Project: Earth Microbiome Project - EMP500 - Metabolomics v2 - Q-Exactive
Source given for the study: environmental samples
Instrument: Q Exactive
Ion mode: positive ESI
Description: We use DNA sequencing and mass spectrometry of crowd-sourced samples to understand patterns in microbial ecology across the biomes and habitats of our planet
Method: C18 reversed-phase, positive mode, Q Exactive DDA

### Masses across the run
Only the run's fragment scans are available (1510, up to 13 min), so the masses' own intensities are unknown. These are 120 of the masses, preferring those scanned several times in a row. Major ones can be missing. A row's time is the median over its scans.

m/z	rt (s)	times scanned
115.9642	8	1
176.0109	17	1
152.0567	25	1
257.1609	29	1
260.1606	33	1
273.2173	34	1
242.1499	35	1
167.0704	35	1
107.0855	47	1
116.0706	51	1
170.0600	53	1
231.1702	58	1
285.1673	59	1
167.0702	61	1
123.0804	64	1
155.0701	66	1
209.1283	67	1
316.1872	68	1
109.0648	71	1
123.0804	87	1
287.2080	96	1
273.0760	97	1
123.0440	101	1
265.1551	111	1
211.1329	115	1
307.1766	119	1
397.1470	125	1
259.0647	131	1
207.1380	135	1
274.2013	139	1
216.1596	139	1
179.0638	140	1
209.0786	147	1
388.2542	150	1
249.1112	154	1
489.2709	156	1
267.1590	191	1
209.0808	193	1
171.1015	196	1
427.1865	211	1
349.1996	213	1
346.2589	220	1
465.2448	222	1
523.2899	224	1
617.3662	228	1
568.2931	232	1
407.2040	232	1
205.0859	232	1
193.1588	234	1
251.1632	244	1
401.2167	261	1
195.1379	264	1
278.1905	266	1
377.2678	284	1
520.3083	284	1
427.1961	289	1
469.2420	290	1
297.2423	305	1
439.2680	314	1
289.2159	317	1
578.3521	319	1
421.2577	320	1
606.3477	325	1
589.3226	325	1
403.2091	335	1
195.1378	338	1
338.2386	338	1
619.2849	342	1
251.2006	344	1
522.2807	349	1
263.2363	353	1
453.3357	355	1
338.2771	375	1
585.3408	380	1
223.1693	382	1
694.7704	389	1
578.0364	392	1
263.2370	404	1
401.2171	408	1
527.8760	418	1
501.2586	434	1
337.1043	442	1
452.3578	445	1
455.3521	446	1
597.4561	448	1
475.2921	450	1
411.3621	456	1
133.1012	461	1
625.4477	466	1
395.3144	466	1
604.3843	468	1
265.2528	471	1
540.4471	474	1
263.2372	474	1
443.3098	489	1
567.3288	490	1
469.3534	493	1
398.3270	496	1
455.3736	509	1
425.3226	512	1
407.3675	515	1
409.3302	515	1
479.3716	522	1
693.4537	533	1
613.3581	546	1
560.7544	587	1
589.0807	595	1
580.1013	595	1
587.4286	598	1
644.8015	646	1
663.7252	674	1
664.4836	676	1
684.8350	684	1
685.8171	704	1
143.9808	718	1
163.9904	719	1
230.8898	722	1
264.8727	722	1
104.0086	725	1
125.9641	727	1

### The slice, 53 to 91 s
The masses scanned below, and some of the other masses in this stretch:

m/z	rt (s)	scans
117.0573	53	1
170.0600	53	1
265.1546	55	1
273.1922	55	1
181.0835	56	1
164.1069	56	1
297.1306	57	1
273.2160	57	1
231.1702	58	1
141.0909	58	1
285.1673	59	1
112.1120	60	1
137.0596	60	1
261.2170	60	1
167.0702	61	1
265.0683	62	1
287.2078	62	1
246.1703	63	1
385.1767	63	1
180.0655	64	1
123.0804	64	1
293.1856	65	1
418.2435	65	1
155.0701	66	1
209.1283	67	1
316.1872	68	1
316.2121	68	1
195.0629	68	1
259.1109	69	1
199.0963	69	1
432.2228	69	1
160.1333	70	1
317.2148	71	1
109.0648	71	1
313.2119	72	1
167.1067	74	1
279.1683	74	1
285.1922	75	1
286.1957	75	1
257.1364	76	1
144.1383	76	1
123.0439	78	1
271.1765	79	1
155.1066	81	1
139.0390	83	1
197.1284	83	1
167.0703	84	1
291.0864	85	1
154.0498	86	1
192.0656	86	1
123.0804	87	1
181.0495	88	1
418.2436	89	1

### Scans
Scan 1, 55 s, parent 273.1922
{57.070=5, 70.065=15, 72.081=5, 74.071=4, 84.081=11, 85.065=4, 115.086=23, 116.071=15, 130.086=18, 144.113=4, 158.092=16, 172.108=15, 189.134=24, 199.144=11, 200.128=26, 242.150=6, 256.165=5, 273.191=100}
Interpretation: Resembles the [M+H]+ spectrum of Arg-C5:0 (CCCCC(=O)NC(CCCNC(=N)N)C(=O)O, m/z 259.1765); the precursor differs by +CH2. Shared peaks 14, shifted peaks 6. That gives C12H24N4O3 ([M+H]+). The link is tentative.
Peaks:
m/z 57.070 C4H9+
m/z 70.065 C4H8N+
m/z 72.081 C4H10N+
m/z 84.081 C5H10N+
m/z 85.065 C5H9O+
m/z 115.086 C5H11N2O+
m/z 116.071 C5H10NO2+
m/z 130.086 C6H12NO2+
m/z 144.113 C6H14N3O+
m/z 158.092 C6H12N3O2+
m/z 172.108 C7H14N3O2+
m/z 189.134 C7H17N4O2+ loss of C5H8O
m/z 199.144 C10H19N2O2+ loss of C2H6N2O
m/z 200.128 C10H18NO3+ loss of C2H7N3
m/z 242.150 C11H20N3O3+ loss of CH5N
m/z 256.165 C12H22N3O3+ loss of NH3
m/z 273.191 C12H25N4O3+ (precursor)

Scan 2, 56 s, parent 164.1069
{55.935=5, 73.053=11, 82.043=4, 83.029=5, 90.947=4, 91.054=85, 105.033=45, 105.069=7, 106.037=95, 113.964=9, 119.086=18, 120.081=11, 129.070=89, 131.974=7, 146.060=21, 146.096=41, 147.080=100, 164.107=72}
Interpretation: [M+H]+ of C10H13NO; best candidate, uncertain: 3-amino-4-phenylbutan-2-one, CC(=O)C(N)Cc1ccccc1. Confidence 0.63.
Peaks:
m/z 91.054 C7H7+ loss of C3H7NO
m/z 105.033 C7H5O+ loss of C3H9N
m/z 105.069 C8H9+ loss of C2H5NO
m/z 119.086 C9H11+ loss of CH3NO
m/z 120.081 C8H10N+ loss of C2H4O
m/z 129.070 C10H9+ loss of H2O + NH3
m/z 146.096 C10H12N+ loss of H2O
m/z 147.080 C10H11O+ loss of NH3
m/z 164.107 C10H14NO+ (precursor)
Structure candidates for C10H13NO [M+H]+, most likely first:
0.63 3-amino-4-phenylbutan-2-one, CC(=O)C(N)Cc1ccccc1
0.37 something else

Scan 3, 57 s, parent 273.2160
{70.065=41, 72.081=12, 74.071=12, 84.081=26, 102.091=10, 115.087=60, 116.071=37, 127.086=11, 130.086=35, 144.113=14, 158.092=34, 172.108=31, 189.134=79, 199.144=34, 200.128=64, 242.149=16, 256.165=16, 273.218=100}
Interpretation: By mass alone: 130.086 C6H12NO2+, 127.086 C6H11N2O+, 116.071 C5H10NO2+, 115.087 C5H11N2O+, 102.091 C5H12NO+, 84.081 C5H10N+, 72.081 C4H10N+, 70.065 C4H8N+. Possible markers: 84.081 (lysine or pipecolate immonium), 70.065 (proline immonium). No formula scored well. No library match.

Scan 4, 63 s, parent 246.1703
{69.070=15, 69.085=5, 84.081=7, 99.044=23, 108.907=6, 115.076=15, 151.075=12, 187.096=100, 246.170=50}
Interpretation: C12H24NO4+; most likely C12H24NO4 as [M]+. No structure assigned. Confidence 0.86. Class: Organonitrogen compounds.
Peaks:
m/z 69.070 C5H9+
m/z 84.081 C5H10N+
m/z 99.044 C5H7O2+
m/z 115.076 C6H11O2+
m/z 151.075 C9H11O2+
m/z 187.096 C9H15O4+ loss of C3H9N
m/z 246.170 C12H24NO4+ (precursor)

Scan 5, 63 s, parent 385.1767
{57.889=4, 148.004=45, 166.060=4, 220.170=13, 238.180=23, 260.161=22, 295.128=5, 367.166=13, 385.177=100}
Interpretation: Tentative composition C16H30N2NaO5S+. Confidence 0.68.
Peaks:
m/z 220.170 C14H22NO+
m/z 238.180 C14H24NO2+
m/z 260.161 C14H23NNaO2+
m/z 367.166 C16H28N2NaO4S+ loss of H2O
m/z 385.177 C16H30N2NaO5S+ (precursor)

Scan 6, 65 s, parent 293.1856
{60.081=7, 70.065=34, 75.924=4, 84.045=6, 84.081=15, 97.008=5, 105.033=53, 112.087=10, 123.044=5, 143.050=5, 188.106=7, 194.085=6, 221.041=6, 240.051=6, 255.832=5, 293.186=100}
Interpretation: Tentative composition C16H25N2O3+. Confidence 0.82.
Peaks:
m/z 60.081 C3H10N+
m/z 70.065 C4H8N+
m/z 84.045 C4H6NO+
m/z 84.081 C5H10N+
m/z 105.033 C7H5O+
m/z 123.044 C7H7O2+
m/z 293.186 C16H25N2O3+ (precursor)

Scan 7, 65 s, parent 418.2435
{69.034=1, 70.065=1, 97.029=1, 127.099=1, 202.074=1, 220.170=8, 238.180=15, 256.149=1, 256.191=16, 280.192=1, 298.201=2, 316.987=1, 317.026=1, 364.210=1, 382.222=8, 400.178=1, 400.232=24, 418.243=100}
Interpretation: C20H36NO8+; most likely C20H35NO8 as [M+H]+. No structure assigned. Confidence 0.90.
Peaks:
m/z 70.065 C4H8N+
m/z 97.029 C5H5O2+
m/z 220.170 C14H22NO+
m/z 238.180 C14H24NO2+
m/z 256.191 C14H26NO3+
m/z 298.201 C16H28NO4+
m/z 382.222 C20H32NO6+ loss of 2 H2O
m/z 400.232 C20H34NO7+ loss of H2O
m/z 418.243 C20H36NO8+ (precursor)

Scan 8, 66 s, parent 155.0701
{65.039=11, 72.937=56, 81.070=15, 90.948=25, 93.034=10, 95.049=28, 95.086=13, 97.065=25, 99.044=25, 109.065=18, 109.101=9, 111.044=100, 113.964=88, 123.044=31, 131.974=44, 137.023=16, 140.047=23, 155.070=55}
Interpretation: C8H11O3+; most likely C8H10O3 as [M+H]+. No structure assigned. Confidence 0.96. Class: Phenols.
Peaks:
m/z 65.039 C5H5+ loss of C3H6O3
m/z 81.070 C6H9+ loss of C2H2O3
m/z 93.034 C6H5O+ loss of C2H6O2
m/z 95.049 C6H7O+ loss of C2H4O2
m/z 97.065 C6H9O+ loss of C2H2O2
m/z 99.044 C5H7O2+ loss of C3H4O
m/z 109.065 C7H9O+ loss of CH2O2
m/z 111.044 C6H7O2+ loss of C2H4O
m/z 123.044 C7H7O2+ loss of CH4O
m/z 140.047 C7H8O3+•
m/z 155.070 C8H11O3+ (precursor)
Structure candidates for C8H10O3 [M+H]+, most likely first:
0.42 Syringol, COc1cccc(OC)c1O
0.06 2,5-Dimethoxyphenol, COc1ccc(OC)c(O)c1
0.04 2,4-Dimethoxyphenol, COc1ccc(O)c(OC)c1
0.48 something else

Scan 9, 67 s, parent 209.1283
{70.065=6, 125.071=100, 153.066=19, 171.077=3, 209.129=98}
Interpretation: Ion formula C11H17N2O2+; adduct and structure open. Confidence 0.97.
Peaks:
m/z 70.065 C4H8N+
m/z 125.071 C6H9N2O+ loss of C5H8O
m/z 153.066 C7H9N2O2+ loss of C4H8
m/z 209.129 C11H17N2O2+ (precursor)

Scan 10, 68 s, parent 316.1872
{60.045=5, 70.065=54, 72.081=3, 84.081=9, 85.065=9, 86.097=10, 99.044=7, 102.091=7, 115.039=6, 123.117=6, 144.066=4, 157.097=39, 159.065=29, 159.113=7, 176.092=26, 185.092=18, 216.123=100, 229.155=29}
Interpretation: C14H26N3O5+; most likely C14H25N3O5 as [M+H]+. No structure assigned. Confidence 0.98.
Peaks:
m/z 60.045 C2H6NO+
m/z 70.065 C4H8N+
m/z 84.081 C5H10N+
m/z 85.065 C5H9O+
m/z 86.097 C5H12N+
m/z 99.044 C5H7O2+
m/z 102.091 C5H12NO+
m/z 115.039 C5H7O3+
m/z 123.117 C9H15+
m/z 157.097 C7H13N2O2+
m/z 159.065 C7H11O4+
m/z 159.113 C7H15N2O2+
m/z 176.092 C7H14NO4+
m/z 185.092 C8H13N2O3+
m/z 216.123 C10H18NO4+
m/z 229.155 C11H21N2O3+ loss of C3H5NO2
Structure candidates for C14H25N3O5 [M+H]+, most likely first:
0.07 Ser-Pro-Ile, CCC(C)C(NC(=O)C1CCCN1C(=O)C(N)CO)C(=O)O
0.05 Ser-Pro-Leu, CC(C)CC(NC(=O)C1CCCN1C(=O)C(N)CO)C(=O)O
0.88 something else

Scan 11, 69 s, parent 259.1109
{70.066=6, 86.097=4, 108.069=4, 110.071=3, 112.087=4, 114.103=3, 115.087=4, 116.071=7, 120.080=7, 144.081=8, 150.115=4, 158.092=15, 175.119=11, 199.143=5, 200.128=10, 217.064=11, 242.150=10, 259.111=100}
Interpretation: Mass differences fit C3H6 to 217.064. By mass alone: 120.080 C8H10N+, 116.071 C5H10NO2+, 115.087 C5H11N2O+, 86.097 C5H12N+, 70.066 C4H8N+. Possible markers: 120.080 (phenylalanine immonium), 86.097 (leucine or isoleucine immonium), 70.066 (proline immonium). No formula scored well. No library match.

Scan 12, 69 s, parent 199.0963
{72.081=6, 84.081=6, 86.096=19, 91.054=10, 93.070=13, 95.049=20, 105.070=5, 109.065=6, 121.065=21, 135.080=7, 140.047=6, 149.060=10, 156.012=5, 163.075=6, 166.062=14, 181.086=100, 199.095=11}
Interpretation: Ion C10H15O4+; neutral C10H14O4, RDBE 4; structure open.
Peaks:
m/z 91.054 C7H7+
m/z 93.070 C7H9+
m/z 95.049 C6H7O+
m/z 105.070 C8H9+ loss of C2H6O4
m/z 109.065 C7H9O+ loss of C3H6O3
m/z 121.065 C8H9O+ loss of C2H6O3
m/z 135.080 C9H11O+ loss of CH2O2 + H2O
m/z 149.060 C9H9O2+
m/z 163.075 C10H11O2+ loss of 2 H2O
m/z 166.062 C9H10O3+•
m/z 181.086 C10H13O3+ loss of H2O
m/z 199.095 C10H15O4+ (precursor)

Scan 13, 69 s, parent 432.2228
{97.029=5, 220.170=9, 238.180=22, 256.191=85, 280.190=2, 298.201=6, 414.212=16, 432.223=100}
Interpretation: Ion formula C20H34NO9+; adduct and structure open. Confidence 0.93. Class: Organooxygen compounds.
Peaks:
m/z 97.029 C5H5O2+
m/z 220.170 C14H22NO+
m/z 238.180 C14H24NO2+
m/z 256.191 C14H26NO3+
m/z 298.201 C16H28NO4+
m/z 414.212 C20H32NO8+ loss of H2O
m/z 432.223 C20H34NO9+ (precursor)

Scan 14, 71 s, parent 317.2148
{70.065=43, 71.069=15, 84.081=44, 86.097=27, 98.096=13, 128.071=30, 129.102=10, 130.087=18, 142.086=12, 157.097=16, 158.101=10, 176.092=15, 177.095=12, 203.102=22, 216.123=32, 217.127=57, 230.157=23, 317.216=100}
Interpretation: Tentative composition C16H30NO5+. What was isolated is the M+1 isotope of that ion. Confidence 0.58.

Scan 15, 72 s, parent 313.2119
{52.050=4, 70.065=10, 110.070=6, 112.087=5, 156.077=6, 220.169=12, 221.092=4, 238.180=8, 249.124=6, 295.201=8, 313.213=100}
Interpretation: Ion formula C16H29N2O4+; adduct and structure open. Confidence 0.91.
Peaks:
m/z 70.065 C4H8N+
m/z 220.169 C14H22NO+ loss of C2H7NO3
m/z 238.180 C14H24NO2+ loss of C2H5NO2
m/z 295.201 C16H27N2O3+ loss of H2O
m/z 313.213 C16H29N2O4+ (precursor)

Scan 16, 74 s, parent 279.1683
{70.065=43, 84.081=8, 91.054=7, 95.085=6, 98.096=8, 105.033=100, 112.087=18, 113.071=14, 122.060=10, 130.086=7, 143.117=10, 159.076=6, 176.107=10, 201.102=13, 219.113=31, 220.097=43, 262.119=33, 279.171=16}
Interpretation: By mass alone: 159.076 C6H11N2O3+, 130.086 C6H12NO2+, 122.060 C7H8NO+, 113.071 C5H9N2O+, 112.087 C5H10N3+, 98.096 C6H12N+, 95.085 C7H11+, 84.081 C5H10N+, 70.065 C4H8N+. Possible markers: 70.065 (proline immonium). No formula scored well. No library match.

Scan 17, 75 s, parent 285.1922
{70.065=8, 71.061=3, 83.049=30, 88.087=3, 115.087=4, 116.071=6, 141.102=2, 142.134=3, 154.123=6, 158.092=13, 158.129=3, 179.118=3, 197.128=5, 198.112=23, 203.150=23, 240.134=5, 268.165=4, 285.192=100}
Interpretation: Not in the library, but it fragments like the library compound (CCC=CC(=O)NC(CCCNC(=N)N)C(=O)O) offset by +28.0313 = +C2H4. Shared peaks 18, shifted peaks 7. Formula C13H24N4O3, [M+H]+. The formula is firmer than the structure.
Peaks:
m/z 70.065 C4H8N+
m/z 83.049 C5H7O+
m/z 88.087 C3H10N3+
m/z 115.087 C5H11N2O+
m/z 116.071 C5H10NO2+
m/z 141.102 C7H13N2O+
m/z 142.134 C7H16N3+
m/z 154.123 C9H16NO+
m/z 158.092 C6H12N3O2+
m/z 158.129 C7H16N3O+
m/z 179.118 C10H15N2O+
m/z 197.128 C10H17N2O2+ loss of C3H8N2O
m/z 198.112 C10H16NO3+ loss of C3H9N3
m/z 203.150 C8H19N4O2+ loss of C5H6O
m/z 240.134 C11H18N3O3+ loss of C2H7N
m/z 268.165 C13H22N3O3+ loss of NH3
m/z 285.192 C13H25N4O3+ (precursor)

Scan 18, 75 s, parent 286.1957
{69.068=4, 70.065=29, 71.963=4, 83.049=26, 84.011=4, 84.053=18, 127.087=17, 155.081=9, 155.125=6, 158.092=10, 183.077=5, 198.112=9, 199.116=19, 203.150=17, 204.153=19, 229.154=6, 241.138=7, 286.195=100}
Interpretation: C13H25N4O3+; most likely C13H24N4O3 as [M+H]+. No structure assigned. Confidence 0.86. Class: Carboxylic acids and derivatives. What was isolated is the M+1 isotope of that ion.

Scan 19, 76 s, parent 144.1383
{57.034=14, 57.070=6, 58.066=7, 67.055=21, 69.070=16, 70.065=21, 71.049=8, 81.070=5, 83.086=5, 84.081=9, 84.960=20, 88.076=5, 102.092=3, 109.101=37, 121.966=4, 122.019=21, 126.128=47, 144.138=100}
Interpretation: C8H18NO+; most likely C8H17NO as [M+H]+. No structure assigned. Confidence 0.82.
Peaks:
m/z 57.034 C3H5O+ loss of C5H13N
m/z 57.070 C4H9+ loss of C4H9NO
m/z 58.066 C3H8N+ loss of C5H10O
m/z 67.055 C5H7+
m/z 69.070 C5H9+ loss of C3H9NO
m/z 70.065 C4H8N+ loss of C4H10O
m/z 71.049 C4H7O+ loss of C4H11N
m/z 81.070 C6H9+
m/z 83.086 C6H11+ loss of C2H7NO
m/z 84.081 C5H10N+ loss of C3H8O
m/z 88.076 C4H10NO+ loss of C4H8
m/z 102.092 C5H12NO+ loss of C3H6
m/z 109.101 C8H13+ loss of H2O + NH3
m/z 126.128 C8H16N+ loss of H2O
m/z 144.138 C8H18NO+ (precursor)

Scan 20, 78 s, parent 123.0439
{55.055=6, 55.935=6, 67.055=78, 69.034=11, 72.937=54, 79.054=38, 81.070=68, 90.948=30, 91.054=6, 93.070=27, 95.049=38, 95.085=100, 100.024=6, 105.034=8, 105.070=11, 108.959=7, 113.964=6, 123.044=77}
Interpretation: C7H7O2+; most likely C7H6O2 as [M+H]+. No structure assigned.

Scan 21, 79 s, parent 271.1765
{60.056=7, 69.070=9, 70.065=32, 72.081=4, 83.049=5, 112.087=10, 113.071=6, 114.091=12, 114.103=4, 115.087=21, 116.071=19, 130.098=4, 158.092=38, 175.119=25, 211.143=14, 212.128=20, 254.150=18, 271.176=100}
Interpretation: C12H23N4O3+; most likely C12H22N4O3 as [M+H]+. No structure assigned. Confidence 0.95. Class: Carboxylic acids and derivatives.
Peaks:
m/z 69.070 C5H9+
m/z 70.065 C4H8N+
m/z 72.081 C4H10N+
m/z 83.049 C5H7O+
m/z 112.087 C5H10N3+
m/z 113.071 C5H9N2O+
m/z 114.091 C6H12NO+
m/z 114.103 C5H12N3+
m/z 115.087 C5H11N2O+
m/z 116.071 C5H10NO2+
m/z 130.098 C5H12N3O+
m/z 158.092 C6H12N3O2+
m/z 175.119 C6H15N4O2+ loss of C6H8O
m/z 211.143 C11H19N2O2+ loss of CH4N2O
m/z 212.128 C11H18NO3+ loss of CH5N3
m/z 254.150 C12H20N3O3+ loss of NH3
m/z 271.176 C12H23N4O3+ (precursor)
Structure candidates for C12H22N4O3 [M+H]+, most likely first:
0.11 CCCC=CC(=O)NC(CCCNC(=N)N)C(=O)O (in silico)
0.89 something else

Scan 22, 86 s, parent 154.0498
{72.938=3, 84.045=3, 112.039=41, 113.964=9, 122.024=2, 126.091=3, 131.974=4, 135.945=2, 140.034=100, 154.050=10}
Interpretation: Ion formula C7H8NO3+; adduct and structure open. Confidence 1.00.
Peaks:
m/z 112.039 C5H6NO2+ loss of C2H2O
m/z 140.034 C6H6NO3+ loss of CH2
m/z 154.050 C7H8NO3+ (precursor)

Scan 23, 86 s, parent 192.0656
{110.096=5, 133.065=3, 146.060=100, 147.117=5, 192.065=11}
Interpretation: C10H10NO3+; most likely C10H9NO3 as [M+H]+. No structure assigned. Confidence 0.98.
Peaks:
m/z 146.060 C9H8NO+ loss of CH2O2
m/z 192.065 C10H10NO3+ (precursor)
Structure candidates for C10H9NO3 [M+H]+, most likely first:
0.30 5-hydroxyindole-3-acetic acid, O=C(O)Cc1c[nH]c2ccc(O)cc12
0.70 something else

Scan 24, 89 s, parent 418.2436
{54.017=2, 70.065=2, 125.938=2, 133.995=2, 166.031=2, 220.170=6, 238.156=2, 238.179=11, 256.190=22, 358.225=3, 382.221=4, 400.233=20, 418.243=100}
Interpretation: C20H36NO8+; most likely C20H35NO8 as [M+H]+. No structure assigned. Confidence 0.90.
Peaks:
m/z 70.065 C4H8N+
m/z 220.170 C14H22NO+
m/z 256.190 C14H26NO3+
m/z 400.233 C20H34NO7+ loss of H2O
m/z 418.243 C20H36NO8+ (precursor)

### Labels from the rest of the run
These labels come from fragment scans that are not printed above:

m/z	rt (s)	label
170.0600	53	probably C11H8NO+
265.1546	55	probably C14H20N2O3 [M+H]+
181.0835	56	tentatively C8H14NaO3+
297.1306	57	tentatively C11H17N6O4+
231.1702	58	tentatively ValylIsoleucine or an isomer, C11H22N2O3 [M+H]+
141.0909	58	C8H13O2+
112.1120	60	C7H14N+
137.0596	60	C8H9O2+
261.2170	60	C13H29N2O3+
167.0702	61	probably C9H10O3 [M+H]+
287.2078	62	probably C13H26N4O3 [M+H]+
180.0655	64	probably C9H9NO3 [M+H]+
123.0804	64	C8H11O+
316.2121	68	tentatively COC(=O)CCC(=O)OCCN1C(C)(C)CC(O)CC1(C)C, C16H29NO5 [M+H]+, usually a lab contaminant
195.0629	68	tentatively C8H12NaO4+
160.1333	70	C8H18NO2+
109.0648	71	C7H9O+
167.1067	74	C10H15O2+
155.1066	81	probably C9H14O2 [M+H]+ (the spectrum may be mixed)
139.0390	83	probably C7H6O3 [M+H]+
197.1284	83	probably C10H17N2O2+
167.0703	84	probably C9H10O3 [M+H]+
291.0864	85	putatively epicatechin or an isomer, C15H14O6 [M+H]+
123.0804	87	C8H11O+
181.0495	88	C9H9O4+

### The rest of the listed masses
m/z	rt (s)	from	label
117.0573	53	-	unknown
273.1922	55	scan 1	probably C12H24N4O3 [M+H]+
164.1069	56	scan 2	tentatively 3-amino-4-phenylbutan-2-one, C10H13NO [M+H]+
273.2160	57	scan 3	unknown
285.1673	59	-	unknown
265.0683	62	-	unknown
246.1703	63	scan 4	probably C12H24NO4 [M]+
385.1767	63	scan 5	tentatively C16H30N2NaO5S+
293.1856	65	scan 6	tentatively C16H25N2O3+
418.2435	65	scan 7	probably C20H35NO8 [M+H]+
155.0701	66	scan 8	probably C8H10O3 [M+H]+
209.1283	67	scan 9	C11H17N2O2+
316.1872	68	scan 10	probably C14H25N3O5 [M+H]+
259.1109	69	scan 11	unknown
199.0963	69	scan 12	C10H15O4+
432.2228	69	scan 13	C20H34NO9+
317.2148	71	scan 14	perhaps an isotope peak of C16H30NO5+
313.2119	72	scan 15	C16H29N2O4+
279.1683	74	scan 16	unknown
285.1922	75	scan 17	probably C13H24N4O3 [M+H]+
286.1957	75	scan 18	perhaps an isotope peak of C13H25N4O3+
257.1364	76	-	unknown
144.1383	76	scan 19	probably C8H17NO [M+H]+
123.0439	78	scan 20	probably C7H6O2 [M+H]+
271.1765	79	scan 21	probably C12H22N4O3 [M+H]+
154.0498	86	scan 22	C7H8NO3+
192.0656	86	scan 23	probably C10H9NO3 [M+H]+
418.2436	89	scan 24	probably C20H35NO8 [M+H]+